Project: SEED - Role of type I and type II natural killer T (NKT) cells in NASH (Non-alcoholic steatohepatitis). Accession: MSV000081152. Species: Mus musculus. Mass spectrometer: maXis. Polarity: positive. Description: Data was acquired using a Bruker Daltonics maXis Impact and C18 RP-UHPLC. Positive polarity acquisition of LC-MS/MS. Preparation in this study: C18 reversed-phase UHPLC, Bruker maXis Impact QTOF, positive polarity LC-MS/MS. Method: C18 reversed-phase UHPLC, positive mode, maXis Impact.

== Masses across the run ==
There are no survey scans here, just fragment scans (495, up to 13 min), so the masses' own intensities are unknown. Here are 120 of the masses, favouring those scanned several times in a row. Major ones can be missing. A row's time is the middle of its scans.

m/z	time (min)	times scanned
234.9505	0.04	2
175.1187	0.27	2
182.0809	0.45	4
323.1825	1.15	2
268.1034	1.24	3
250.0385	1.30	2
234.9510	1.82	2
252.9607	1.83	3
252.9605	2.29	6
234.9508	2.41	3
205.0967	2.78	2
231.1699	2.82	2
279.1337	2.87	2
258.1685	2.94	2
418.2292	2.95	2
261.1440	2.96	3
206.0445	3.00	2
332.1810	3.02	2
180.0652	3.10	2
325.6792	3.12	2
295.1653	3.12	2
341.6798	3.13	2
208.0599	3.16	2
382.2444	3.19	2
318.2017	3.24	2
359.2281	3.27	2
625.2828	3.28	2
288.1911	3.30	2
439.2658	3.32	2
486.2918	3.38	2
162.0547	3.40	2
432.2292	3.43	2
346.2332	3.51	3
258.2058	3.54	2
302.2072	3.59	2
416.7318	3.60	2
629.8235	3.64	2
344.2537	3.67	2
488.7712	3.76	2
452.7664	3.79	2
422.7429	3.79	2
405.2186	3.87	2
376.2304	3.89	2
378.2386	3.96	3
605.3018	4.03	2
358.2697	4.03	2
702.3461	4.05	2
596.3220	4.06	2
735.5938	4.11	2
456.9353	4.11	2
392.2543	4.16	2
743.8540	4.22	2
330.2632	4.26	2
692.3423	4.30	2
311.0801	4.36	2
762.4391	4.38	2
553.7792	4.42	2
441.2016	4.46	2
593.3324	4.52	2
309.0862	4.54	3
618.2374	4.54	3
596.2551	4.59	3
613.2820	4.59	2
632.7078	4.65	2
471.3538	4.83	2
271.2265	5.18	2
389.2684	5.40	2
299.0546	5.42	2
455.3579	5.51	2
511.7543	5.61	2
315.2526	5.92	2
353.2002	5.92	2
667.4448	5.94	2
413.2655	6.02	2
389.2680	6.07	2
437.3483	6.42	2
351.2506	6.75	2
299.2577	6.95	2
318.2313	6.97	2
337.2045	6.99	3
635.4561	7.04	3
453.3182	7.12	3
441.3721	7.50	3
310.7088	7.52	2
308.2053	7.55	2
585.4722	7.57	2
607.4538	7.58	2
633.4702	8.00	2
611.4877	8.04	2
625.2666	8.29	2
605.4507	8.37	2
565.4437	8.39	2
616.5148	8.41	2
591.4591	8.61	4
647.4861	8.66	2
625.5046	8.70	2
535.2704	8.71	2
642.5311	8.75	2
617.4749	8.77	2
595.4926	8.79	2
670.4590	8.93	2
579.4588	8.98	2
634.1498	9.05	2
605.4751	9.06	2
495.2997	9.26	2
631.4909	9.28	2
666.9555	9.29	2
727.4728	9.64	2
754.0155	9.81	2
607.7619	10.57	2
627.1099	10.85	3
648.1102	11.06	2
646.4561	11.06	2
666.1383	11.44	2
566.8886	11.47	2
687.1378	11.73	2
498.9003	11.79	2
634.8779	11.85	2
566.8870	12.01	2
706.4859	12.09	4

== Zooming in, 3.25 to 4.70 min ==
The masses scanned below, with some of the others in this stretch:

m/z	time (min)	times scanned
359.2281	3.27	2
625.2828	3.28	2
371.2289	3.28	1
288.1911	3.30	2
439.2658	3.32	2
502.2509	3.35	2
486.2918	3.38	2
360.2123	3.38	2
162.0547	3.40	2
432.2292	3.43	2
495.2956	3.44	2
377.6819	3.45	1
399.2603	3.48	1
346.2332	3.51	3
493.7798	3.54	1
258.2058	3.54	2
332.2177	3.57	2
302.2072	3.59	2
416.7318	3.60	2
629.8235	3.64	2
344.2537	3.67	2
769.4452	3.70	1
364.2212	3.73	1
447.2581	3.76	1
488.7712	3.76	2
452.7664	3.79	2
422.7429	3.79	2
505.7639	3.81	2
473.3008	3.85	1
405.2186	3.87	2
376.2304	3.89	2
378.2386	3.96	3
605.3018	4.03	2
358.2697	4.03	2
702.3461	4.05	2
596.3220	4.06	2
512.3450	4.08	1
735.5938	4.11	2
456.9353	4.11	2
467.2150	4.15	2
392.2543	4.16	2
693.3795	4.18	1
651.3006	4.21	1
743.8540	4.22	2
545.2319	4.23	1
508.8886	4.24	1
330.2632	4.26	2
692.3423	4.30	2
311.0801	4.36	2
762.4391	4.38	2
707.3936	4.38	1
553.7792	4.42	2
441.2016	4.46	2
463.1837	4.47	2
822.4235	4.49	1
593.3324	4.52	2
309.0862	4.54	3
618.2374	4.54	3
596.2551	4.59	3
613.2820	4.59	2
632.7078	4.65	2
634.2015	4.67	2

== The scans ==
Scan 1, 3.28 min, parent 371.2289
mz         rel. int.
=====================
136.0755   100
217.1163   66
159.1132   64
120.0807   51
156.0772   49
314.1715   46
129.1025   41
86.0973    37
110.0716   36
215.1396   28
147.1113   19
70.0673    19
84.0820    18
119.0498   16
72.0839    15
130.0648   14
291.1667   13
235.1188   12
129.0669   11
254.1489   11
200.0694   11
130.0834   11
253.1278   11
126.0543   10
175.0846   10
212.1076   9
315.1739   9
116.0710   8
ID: Small ions: 159.1132 C7H15N2O2+, 136.0755 C8H10NO+, 130.0648 C9H8N+, 129.1025 C6H13N2O+, 120.0807 C8H10N+, 116.0710 C5H10NO2+, 110.0716 C5H8N3+.

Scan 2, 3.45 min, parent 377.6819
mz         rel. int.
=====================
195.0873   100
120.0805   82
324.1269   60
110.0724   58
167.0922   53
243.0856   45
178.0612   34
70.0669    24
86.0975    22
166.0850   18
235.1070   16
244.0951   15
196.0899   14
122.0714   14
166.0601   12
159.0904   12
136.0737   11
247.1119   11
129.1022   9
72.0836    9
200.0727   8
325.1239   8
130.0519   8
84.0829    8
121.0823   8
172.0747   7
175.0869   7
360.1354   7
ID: Small ions: 129.1022 C6H13N2O+, 122.0714 C6H8N3+, 120.0805 C8H10N+.

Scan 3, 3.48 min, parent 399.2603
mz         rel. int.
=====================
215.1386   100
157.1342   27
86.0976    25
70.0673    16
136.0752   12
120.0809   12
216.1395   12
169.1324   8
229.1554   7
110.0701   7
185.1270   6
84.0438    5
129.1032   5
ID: Small ions: 136.0752 C8H10NO+, 120.0809 C8H10N+.

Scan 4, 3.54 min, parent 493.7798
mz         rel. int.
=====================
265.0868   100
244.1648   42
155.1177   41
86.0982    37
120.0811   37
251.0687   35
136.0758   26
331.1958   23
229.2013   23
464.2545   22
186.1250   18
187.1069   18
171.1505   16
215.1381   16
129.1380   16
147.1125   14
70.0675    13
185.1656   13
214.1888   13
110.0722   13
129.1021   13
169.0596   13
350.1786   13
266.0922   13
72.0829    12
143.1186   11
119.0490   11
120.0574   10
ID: Small ions: 155.1177 C8H15N2O+, 147.1125 C6H15N2O2+, 136.0758 C8H10NO+, 129.1380 C7H17N2+, 129.1021 C6H13N2O+, 120.0811 C8H10N+.

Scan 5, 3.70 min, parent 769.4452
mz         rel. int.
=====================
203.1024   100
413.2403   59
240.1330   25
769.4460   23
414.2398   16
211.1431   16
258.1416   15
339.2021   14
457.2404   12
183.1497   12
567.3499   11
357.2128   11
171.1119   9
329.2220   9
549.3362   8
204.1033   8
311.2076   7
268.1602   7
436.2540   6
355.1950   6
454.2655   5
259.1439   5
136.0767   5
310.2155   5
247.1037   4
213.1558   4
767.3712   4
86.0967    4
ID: Tentative composition C35H61N8O11+. Estimated probability 0.69.
Annotated peaks:
- 86.0967 = C5H12N+
- 171.1119 = C8H15N2O2+
- 183.1497 = C10H19N2O+
- 203.1024 = C8H15N2O4+
- 211.1431 = C11H19N2O2+
- 240.1330 = C9H16N6O2+•
- 247.1037 = C8H15N4O5+
- 258.1416 = C6H20N5O6+
- 310.2155 = C21H28NO+
- 311.2076 = C15H27N4O3+
- 329.2220 = C20H29N2O2+
- 355.1950 = C15H31O9+
- 769.4460 = precursor

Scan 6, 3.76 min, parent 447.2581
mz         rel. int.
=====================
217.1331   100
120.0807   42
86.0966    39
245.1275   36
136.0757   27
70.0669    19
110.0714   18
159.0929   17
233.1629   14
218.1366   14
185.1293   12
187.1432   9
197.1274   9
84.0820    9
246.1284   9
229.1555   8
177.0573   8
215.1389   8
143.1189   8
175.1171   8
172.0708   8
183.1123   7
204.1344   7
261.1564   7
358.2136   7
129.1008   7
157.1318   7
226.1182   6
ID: C23H35N4O5+; most likely C23H34N4O5 as [M+H]+. No structure assigned. Estimated probability 0.89. Likely class: Polypeptides.
Candidates for C23H34N4O5 [M+H]+, with the chance of each:
- CC(C)CC(NC(=O)C(Cc1ccccc1)NC(=O)C1CCCN1)C(=O)NC(C)C(=O)O (in silico), p=0.09
- CCC(C)C(NC(=O)C(Cc1ccccc1)NC(=O)C1CCCN1)C(=O)NC(C)C(=O)O (in silico), p=0.05
- something else, p=0.86
Annotated peaks:
- 86.0966 = C5H12N+
- 110.0714 = C5H8N3+
- 120.0807 = C8H10N+
- 136.0757 = C8H10NO+
- 172.0708 = C6H10N3O3+
- 183.1123 = C9H15N2O2+
- 187.1432 = C9H19N2O2+
- 197.1274 = C10H17N2O2+
- 204.1344 = C8H18N3O3+
- 215.1389 = C10H19N2O3+
- 217.1331 = C13H17N2O+
- 226.1182 = C10H16N3O3+
- 245.1275 = C14H17N2O2+
- 261.1564 = C10H21N4O4+ (C13H14O lost)

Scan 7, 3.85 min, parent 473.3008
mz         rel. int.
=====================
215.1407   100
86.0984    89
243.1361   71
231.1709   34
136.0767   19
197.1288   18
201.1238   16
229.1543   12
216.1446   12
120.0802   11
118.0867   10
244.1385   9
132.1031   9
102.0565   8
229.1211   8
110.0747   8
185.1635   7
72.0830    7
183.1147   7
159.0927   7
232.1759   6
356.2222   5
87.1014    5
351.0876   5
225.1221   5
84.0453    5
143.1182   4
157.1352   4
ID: Small ions: 120.0802 C8H10N+, 118.0867 C5H12NO2+.

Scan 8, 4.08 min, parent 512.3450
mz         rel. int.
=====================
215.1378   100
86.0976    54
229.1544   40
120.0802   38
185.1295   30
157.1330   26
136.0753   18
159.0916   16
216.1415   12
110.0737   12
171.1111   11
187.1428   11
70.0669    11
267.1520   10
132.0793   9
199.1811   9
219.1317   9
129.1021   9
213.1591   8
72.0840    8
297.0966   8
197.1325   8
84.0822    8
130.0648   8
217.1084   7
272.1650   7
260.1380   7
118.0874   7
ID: Small ions: 159.0916 C10H11N2+, 157.1330 C8H17N2O+, 136.0753 C8H10NO+, 130.0648 C9H8N+, 129.1021 C6H13N2O+, 120.0802 C8H10N+.

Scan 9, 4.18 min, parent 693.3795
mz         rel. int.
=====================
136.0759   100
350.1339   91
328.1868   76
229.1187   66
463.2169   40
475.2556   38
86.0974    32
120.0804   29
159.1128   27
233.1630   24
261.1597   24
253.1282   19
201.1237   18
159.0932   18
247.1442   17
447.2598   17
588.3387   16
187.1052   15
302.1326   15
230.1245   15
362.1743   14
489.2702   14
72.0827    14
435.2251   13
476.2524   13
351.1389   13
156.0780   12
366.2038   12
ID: C33H53N6O10+; most likely C33H52N6O10 as [M+H]+. No structure assigned. Estimated probability 0.87.
Annotated peaks:
- 120.0804 = C8H10N+
- 136.0759 = C8H10NO+
- 159.1128 = C7H15N2O2+
- 201.1237 = C9H17N2O3+
- 233.1630 = C12H19N5+•
- 247.1442 = C14H19N2O2+
- 253.1282 = C10H21O7+
- 261.1597 = C15H21N2O2+
- 328.1868 = C15H26N3O5+
- 350.1339 = C16H20N3O6+
- 362.1743 = C23H24NO3+
- 435.2251 = C23H33NO7+•
- 463.2169 = C22H31N4O7+
- 475.2556 = C24H35N4O6+
- 476.2524 = C25H36N2O7+•
- 588.3387 = C30H46N5O7+ (C3H7NO3 lost)

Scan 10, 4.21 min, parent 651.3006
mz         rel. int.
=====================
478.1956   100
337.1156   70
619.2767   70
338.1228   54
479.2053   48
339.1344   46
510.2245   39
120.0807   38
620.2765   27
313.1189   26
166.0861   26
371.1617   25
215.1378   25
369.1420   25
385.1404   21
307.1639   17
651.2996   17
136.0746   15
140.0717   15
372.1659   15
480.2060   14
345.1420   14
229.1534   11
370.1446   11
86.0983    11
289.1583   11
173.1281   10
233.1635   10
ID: C34H43N4O9+; most likely C34H42N4O9 as [M+H]+. No structure assigned. Estimated probability 0.87. Likely class: Tetrapyrroles and derivatives.
Candidates for C34H42N4O9 [M+H]+, with the chance of each:
- COC(=O)C1C(=O)c2c([nH]c(CC3NC(=O)C(C)=C3CCO)c2C)C1c1[nH]c(CC2NC(=O)C(CCO)=C2C)c(C)c1CCC(=O)O (in silico), p=0.17
- something else, p=0.83
Annotated peaks:
- 120.0807 = C8H10N+
- 136.0746 = C6H8N4+•
- 166.0861 = C9H12NO2+
- 173.1281 = C8H17N2O2+
- 289.1583 = C21H21O+
- 307.1639 = C16H23N2O4+
- 313.1189 = C17H17N2O4+
- 337.1156 = C16H19NO7+•
- 338.1228 = C16H20NO7+
- 339.1344 = C19H19N2O4+
- 345.1420 = C15H23NO8+•
- 369.1420 = C17H23NO8+•
- 371.1617 = C23H21N3O2+•
- 372.1659 = C17H26NO8+
- 385.1404 = C20H21N2O6+
- 478.1956 = C26H28N3O6+ (C8H15NO3 lost)
- 479.2053 = C28H31O7+ (C6H12N4O2 lost)
- 619.2767 = C33H39N4O8+ (CH4O lost)
- 651.2996 = precursor

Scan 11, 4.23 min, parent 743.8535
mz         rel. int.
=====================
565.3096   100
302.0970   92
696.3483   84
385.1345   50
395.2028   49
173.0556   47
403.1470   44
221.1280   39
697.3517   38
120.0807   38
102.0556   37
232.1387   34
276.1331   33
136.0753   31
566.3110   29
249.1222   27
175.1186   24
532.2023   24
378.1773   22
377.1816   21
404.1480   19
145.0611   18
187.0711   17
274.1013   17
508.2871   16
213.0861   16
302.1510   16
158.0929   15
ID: Small ions: 173.0556 C6H9N2O4+, 145.0611 C5H9N2O3+, 136.0753 C8H10NO+, 120.0807 C8H10N+.

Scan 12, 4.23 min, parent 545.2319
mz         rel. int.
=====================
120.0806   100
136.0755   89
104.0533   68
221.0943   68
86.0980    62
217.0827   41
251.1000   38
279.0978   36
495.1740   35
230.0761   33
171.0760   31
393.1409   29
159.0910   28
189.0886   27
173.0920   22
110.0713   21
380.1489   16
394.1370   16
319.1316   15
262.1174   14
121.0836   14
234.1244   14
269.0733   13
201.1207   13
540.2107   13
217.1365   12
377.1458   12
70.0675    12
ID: Small ions: 173.0920 C7H13N2O3+, 171.0760 C7H11N2O3+, 159.0910 C10H11N2+, 136.0755 C8H10NO+, 120.0806 C8H10N+, 110.0713 C5H8N3+.

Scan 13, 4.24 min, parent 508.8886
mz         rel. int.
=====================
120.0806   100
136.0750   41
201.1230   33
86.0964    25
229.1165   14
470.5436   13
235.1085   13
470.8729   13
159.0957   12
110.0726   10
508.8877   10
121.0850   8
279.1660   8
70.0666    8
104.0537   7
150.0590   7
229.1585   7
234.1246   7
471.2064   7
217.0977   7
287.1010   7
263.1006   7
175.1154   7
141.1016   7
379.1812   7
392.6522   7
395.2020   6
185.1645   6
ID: Small ions: 120.0806 C8H10N+, 86.0964 C5H12N+.

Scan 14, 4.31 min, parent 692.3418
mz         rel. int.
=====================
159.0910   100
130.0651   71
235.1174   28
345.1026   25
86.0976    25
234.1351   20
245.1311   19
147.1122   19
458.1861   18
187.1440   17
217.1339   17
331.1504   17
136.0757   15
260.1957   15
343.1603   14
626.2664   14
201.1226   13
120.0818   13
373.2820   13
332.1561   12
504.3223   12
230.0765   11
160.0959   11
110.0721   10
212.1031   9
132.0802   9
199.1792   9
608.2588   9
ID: Small ions: 159.0910 C10H11N2+, 147.1122 C6H15N2O2+, 136.0757 C8H10NO+, 132.0802 C9H10N+, 130.0651 C9H8N+.

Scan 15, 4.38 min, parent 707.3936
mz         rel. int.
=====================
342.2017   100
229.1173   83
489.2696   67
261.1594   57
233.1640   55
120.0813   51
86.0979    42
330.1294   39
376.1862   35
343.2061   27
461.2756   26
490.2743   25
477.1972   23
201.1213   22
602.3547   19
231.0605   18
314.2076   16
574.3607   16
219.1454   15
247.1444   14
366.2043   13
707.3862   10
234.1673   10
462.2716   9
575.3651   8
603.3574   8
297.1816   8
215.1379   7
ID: C34H55N6O10+; most likely C34H54N6O10 as [M+H]+. No structure assigned. Estimated probability 0.87.
Annotated peaks:
- 120.0813 = C8H10N+
- 219.1454 = C8H19N4O3+
- 229.1173 = C10H17N2O4+
- 231.0605 = C8H11N2O6+
- 233.1640 = C14H21N2O+
- 247.1444 = C14H19N2O2+
- 261.1594 = C15H21N2O2+
- 314.2076 = C15H28N3O4+
- 330.1294 = C13H20N3O7+
- 342.2017 = C16H28N3O5+
- 376.1862 = C19H26N3O5+
- 462.2716 = C23H36N5O5+
- 477.1972 = C22H29N4O8+
- 602.3547 = C31H48N5O7+ (C3H7NO3 lost)

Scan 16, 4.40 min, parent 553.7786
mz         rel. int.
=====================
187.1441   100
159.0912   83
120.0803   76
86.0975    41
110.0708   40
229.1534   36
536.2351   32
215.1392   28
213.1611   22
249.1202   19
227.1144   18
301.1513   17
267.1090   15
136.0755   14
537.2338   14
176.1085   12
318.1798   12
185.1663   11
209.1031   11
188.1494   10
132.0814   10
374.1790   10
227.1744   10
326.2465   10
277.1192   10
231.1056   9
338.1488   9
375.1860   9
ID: Small ions: 159.0912 C10H11N2+, 136.0755 C8H10NO+, 120.0803 C8H10N+, 110.0708 C5H8N3+.

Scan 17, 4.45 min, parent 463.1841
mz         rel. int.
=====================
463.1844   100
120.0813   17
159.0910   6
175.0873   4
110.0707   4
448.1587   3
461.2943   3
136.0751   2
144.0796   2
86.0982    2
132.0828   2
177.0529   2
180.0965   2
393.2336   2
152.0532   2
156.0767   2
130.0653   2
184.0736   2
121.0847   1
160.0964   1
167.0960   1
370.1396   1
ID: Tentatively Diferuloyl putrescine, COc1cc(C=CC(=O)NCCCCNC(=O)C=Cc2ccc(O)c(OC)c2)ccc1O (C24H28N2O6, [M+Na]+). Estimated probability 0.69. Likely class: Cinnamic acids and derivatives. Another ion of the same compound would help confirm this.
Annotated peaks:
- 120.0813 = C8H10N+
- 130.0653 = C9H8N+
- 136.0751 = C8H10NO+
- 159.0910 = C10H11N2+
- 175.0873 = C10H11N2O+
- 177.0529 = C8H10NaO3+
- 448.1587 = C23H25N2NaO6+•
- 463.1844 = precursor

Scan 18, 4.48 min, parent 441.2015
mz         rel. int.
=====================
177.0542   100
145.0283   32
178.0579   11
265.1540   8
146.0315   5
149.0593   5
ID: Appears at about the same time as scan 17, and the two masses fit one molecule, C24H28N2O6, as [M+Na]+ there and [M+H]+ here. [M+H]+, C24H28N2O6, COc1cc(C=CC(=O)NCCCCNC(=O)C=Cc2ccc(O)c(OC)c2)ccc1O, Diferuloyl putrescine [level 2].
Annotated peaks:
- 145.0283 = C9H5O2+
- 149.0593 = C9H9O2+ (piece *C=Cc1ccc(O)c(OC)c1)
- 177.0542 = C10H9O3+ feruloyl acylium
- 265.1540 = C14H21N2O3+ (piece *NCCCCNC(=O)C=Cc1ccc(O)c(OC)c1)

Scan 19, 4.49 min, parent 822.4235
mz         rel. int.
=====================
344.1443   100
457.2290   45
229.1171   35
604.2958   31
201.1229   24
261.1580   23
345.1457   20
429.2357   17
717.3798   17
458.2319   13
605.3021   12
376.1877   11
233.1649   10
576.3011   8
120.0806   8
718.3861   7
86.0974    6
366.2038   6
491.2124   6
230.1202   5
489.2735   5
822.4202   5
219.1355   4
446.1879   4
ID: C38H60N7O13+; most likely C38H59N7O13 as [M+H]+. No structure assigned. Estimated probability 0.78.
Annotated peaks:
- 86.0974 = C5H12N+
- 120.0806 = C8H10N+
- 201.1229 = C9H17N2O3+
- 219.1355 = C10H15N6+
- 229.1171 = C8H15N5O3+•
- 233.1649 = C14H21N2O+
- 261.1580 = C13H19N5O+•
- 366.2038 = C19H24N7O+
- 489.2735 = C30H37N2O4+
- 717.3798 = C35H53N6O10+ (C3H7NO3 lost)
- 822.4202 = precursor

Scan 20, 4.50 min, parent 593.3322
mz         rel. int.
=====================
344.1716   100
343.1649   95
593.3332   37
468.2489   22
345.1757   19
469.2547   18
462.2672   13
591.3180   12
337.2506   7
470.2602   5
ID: C33H45N4O6+; most likely C33H44N4O6 as [M+H]+. No structure assigned. Estimated probability 0.87. Likely class: Tetrapyrroles and derivatives.
Candidates for C33H44N4O6 [M+H]+, with the chance of each:
- CCC1=C(C)C(=O)NC1CC1=NC(=Cc2[nH]c(CC3NC(=O)C(CC)C3C)c(C)c2CCC(=O)O)C(CCC(=O)O)=C1C (in silico), p=0.12
- CCC=C(C)C(Cc1[nH]c(C=C2N=C(CC3NC(=O)C(C)=C3CC)C(C)=C2CCC(=O)O)c(CCC(=O)O)c1C)NC=O, p=0.04
- something else, p=0.84
Annotated peaks:
- 343.1649 = C19H23N2O4+
- 344.1716 = C19H24N2O4+•
- 462.2672 = C32H34N2O+•
- 468.2489 = C26H34N3O5+ (C7H11NO lost)
- 593.3332 = precursor

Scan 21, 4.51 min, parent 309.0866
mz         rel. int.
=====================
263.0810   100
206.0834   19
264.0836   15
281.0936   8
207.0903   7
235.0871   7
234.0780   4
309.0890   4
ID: Tentative composition C17H13N2O4+. The call may need more than this one scan. Estimated probability 0.80.
Candidates for C17H12N2O4 [M+H]+, with the chance of each:
- Flazin, O=C(O)c1cc2c([nH]c3ccccc32)c(-c2ccc(CO)o2)n1, p=0.31
- Chaetominedione, O=c1[nH]c(=O)c(-c2ccc(CO)o2)c2[nH]c3ccccc3cc1-2, p=0.06
- O=C(O)CN1C(=O)c2ccccc2N2C(=O)c3ccccc3C12, p=0.03
- something else, p=0.60
Annotated peaks:
- 206.0834 = C14H10N2+•
- 235.0871 = C15H11N2O+ (C2H2O3 lost)
- 263.0810 = C16H11N2O2+ (CH2O2 lost)
- 309.0890 = precursor

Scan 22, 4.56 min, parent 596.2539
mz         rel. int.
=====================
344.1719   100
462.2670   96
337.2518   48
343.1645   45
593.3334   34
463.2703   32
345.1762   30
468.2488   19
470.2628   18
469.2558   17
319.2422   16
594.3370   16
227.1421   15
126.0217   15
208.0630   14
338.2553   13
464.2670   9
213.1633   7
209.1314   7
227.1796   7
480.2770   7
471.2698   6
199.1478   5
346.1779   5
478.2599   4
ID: Tentatively 3-Sulfocholyltaurine, CC(CCC(=O)NCCS(=O)(=O)O)C1CCC2C3C(O)CC4CC(OS(=O)(=O)O)CCC4(C)C3CC(O)C12C or a related isomer (C26H45NO10S2, [M+H]+).

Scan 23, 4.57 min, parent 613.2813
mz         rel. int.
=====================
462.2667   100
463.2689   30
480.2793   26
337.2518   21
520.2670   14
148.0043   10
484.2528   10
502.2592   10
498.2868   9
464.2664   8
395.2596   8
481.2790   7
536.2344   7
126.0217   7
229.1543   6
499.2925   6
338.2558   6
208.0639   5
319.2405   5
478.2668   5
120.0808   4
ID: Comes out with scan 22, and together they fit one molecule, C26H45NO10S2, as [M+H]+ there and [M+NH4]+ here. So this ion is probably C26H49N2O10S2+.

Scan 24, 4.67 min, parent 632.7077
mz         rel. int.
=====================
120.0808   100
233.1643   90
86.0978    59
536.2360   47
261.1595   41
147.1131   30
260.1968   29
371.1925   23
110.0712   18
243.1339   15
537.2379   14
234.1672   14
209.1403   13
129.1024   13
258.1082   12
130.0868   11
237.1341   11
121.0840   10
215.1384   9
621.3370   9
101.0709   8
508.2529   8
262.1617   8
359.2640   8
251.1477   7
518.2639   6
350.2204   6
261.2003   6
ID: Small ions: 147.1131 C6H15N2O2+, 129.1024 C6H13N2O+, 120.0808 C8H10N+, 110.0712 C5H8N3+, 101.0709 C4H9N2O+.

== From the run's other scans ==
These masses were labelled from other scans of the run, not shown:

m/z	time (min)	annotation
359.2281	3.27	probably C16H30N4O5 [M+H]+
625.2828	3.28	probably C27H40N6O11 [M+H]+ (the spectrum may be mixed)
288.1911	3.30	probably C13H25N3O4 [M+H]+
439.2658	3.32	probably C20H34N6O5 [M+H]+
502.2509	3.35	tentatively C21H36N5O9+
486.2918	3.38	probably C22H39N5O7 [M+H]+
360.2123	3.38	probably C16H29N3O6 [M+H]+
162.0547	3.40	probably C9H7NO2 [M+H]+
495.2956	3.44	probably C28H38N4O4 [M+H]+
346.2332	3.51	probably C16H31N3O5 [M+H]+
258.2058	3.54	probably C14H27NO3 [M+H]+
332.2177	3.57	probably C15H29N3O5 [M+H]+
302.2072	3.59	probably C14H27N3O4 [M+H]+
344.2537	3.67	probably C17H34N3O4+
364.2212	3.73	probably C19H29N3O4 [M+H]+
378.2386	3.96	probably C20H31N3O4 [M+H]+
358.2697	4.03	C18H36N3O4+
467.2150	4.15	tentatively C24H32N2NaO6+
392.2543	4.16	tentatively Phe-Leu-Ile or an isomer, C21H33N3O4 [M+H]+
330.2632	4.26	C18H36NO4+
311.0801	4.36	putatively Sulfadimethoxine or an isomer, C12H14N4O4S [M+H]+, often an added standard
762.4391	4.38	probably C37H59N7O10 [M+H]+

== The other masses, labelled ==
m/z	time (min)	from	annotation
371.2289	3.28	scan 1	not assigned
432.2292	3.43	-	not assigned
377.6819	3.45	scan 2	not assigned
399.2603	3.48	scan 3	not assigned
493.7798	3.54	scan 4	not assigned
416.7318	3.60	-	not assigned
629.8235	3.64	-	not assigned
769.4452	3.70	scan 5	tentatively C35H61N8O11+
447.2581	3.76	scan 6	probably C23H34N4O5 [M+H]+
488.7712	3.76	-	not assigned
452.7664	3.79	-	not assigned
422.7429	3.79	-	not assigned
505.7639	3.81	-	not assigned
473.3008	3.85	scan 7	not assigned
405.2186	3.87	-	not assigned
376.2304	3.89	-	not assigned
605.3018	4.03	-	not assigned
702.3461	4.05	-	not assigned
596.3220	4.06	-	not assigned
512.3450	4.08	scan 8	not assigned
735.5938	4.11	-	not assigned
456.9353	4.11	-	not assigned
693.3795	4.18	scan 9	probably C33H52N6O10 [M+H]+
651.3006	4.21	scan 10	probably C34H42N4O9 [M+H]+
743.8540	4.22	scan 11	not assigned
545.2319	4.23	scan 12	not assigned
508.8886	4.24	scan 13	not assigned
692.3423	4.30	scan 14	not assigned
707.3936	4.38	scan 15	probably C34H54N6O10 [M+H]+
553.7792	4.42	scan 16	not assigned
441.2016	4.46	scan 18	putatively Diferuloyl putrescine, C24H28N2O6 [M+H]+
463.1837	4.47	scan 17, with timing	probably [M+Na]+ of the molecule that gives 441.2016 (putatively Diferuloyl putrescine)
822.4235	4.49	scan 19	probably C38H59N7O13 [M+H]+
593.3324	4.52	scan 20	probably C33H44N4O6 [M+H]+
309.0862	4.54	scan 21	tentatively C17H13N2O4+
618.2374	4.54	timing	probably [M+Na]+ of the molecule that gives 596.2551 (tentatively 3-Sulfocholyltaurine or an isomer)
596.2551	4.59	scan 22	tentatively 3-Sulfocholyltaurine or an isomer, C26H45NO10S2 [M+H]+
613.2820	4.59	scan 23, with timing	probably [M+NH4]+ of the molecule that gives 596.2551 (tentatively 3-Sulfocholyltaurine or an isomer)
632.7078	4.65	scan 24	not assigned
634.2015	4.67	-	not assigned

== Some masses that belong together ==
- At 4.46 min, 2 masses probably come from one molecule, putatively Diferuloyl putrescine (C24H28N2O6): 441.2016 [M+H]+ and 463.1837 [M+Na]+.
- At 4.59 min, 3 masses probably come from one molecule, tentatively 3-Sulfocholyltaurine or an isomer (C26H45NO10S2): 596.2551 [M+H]+, 618.2374 [M+Na]+ and 613.2820 [M+NH4]+.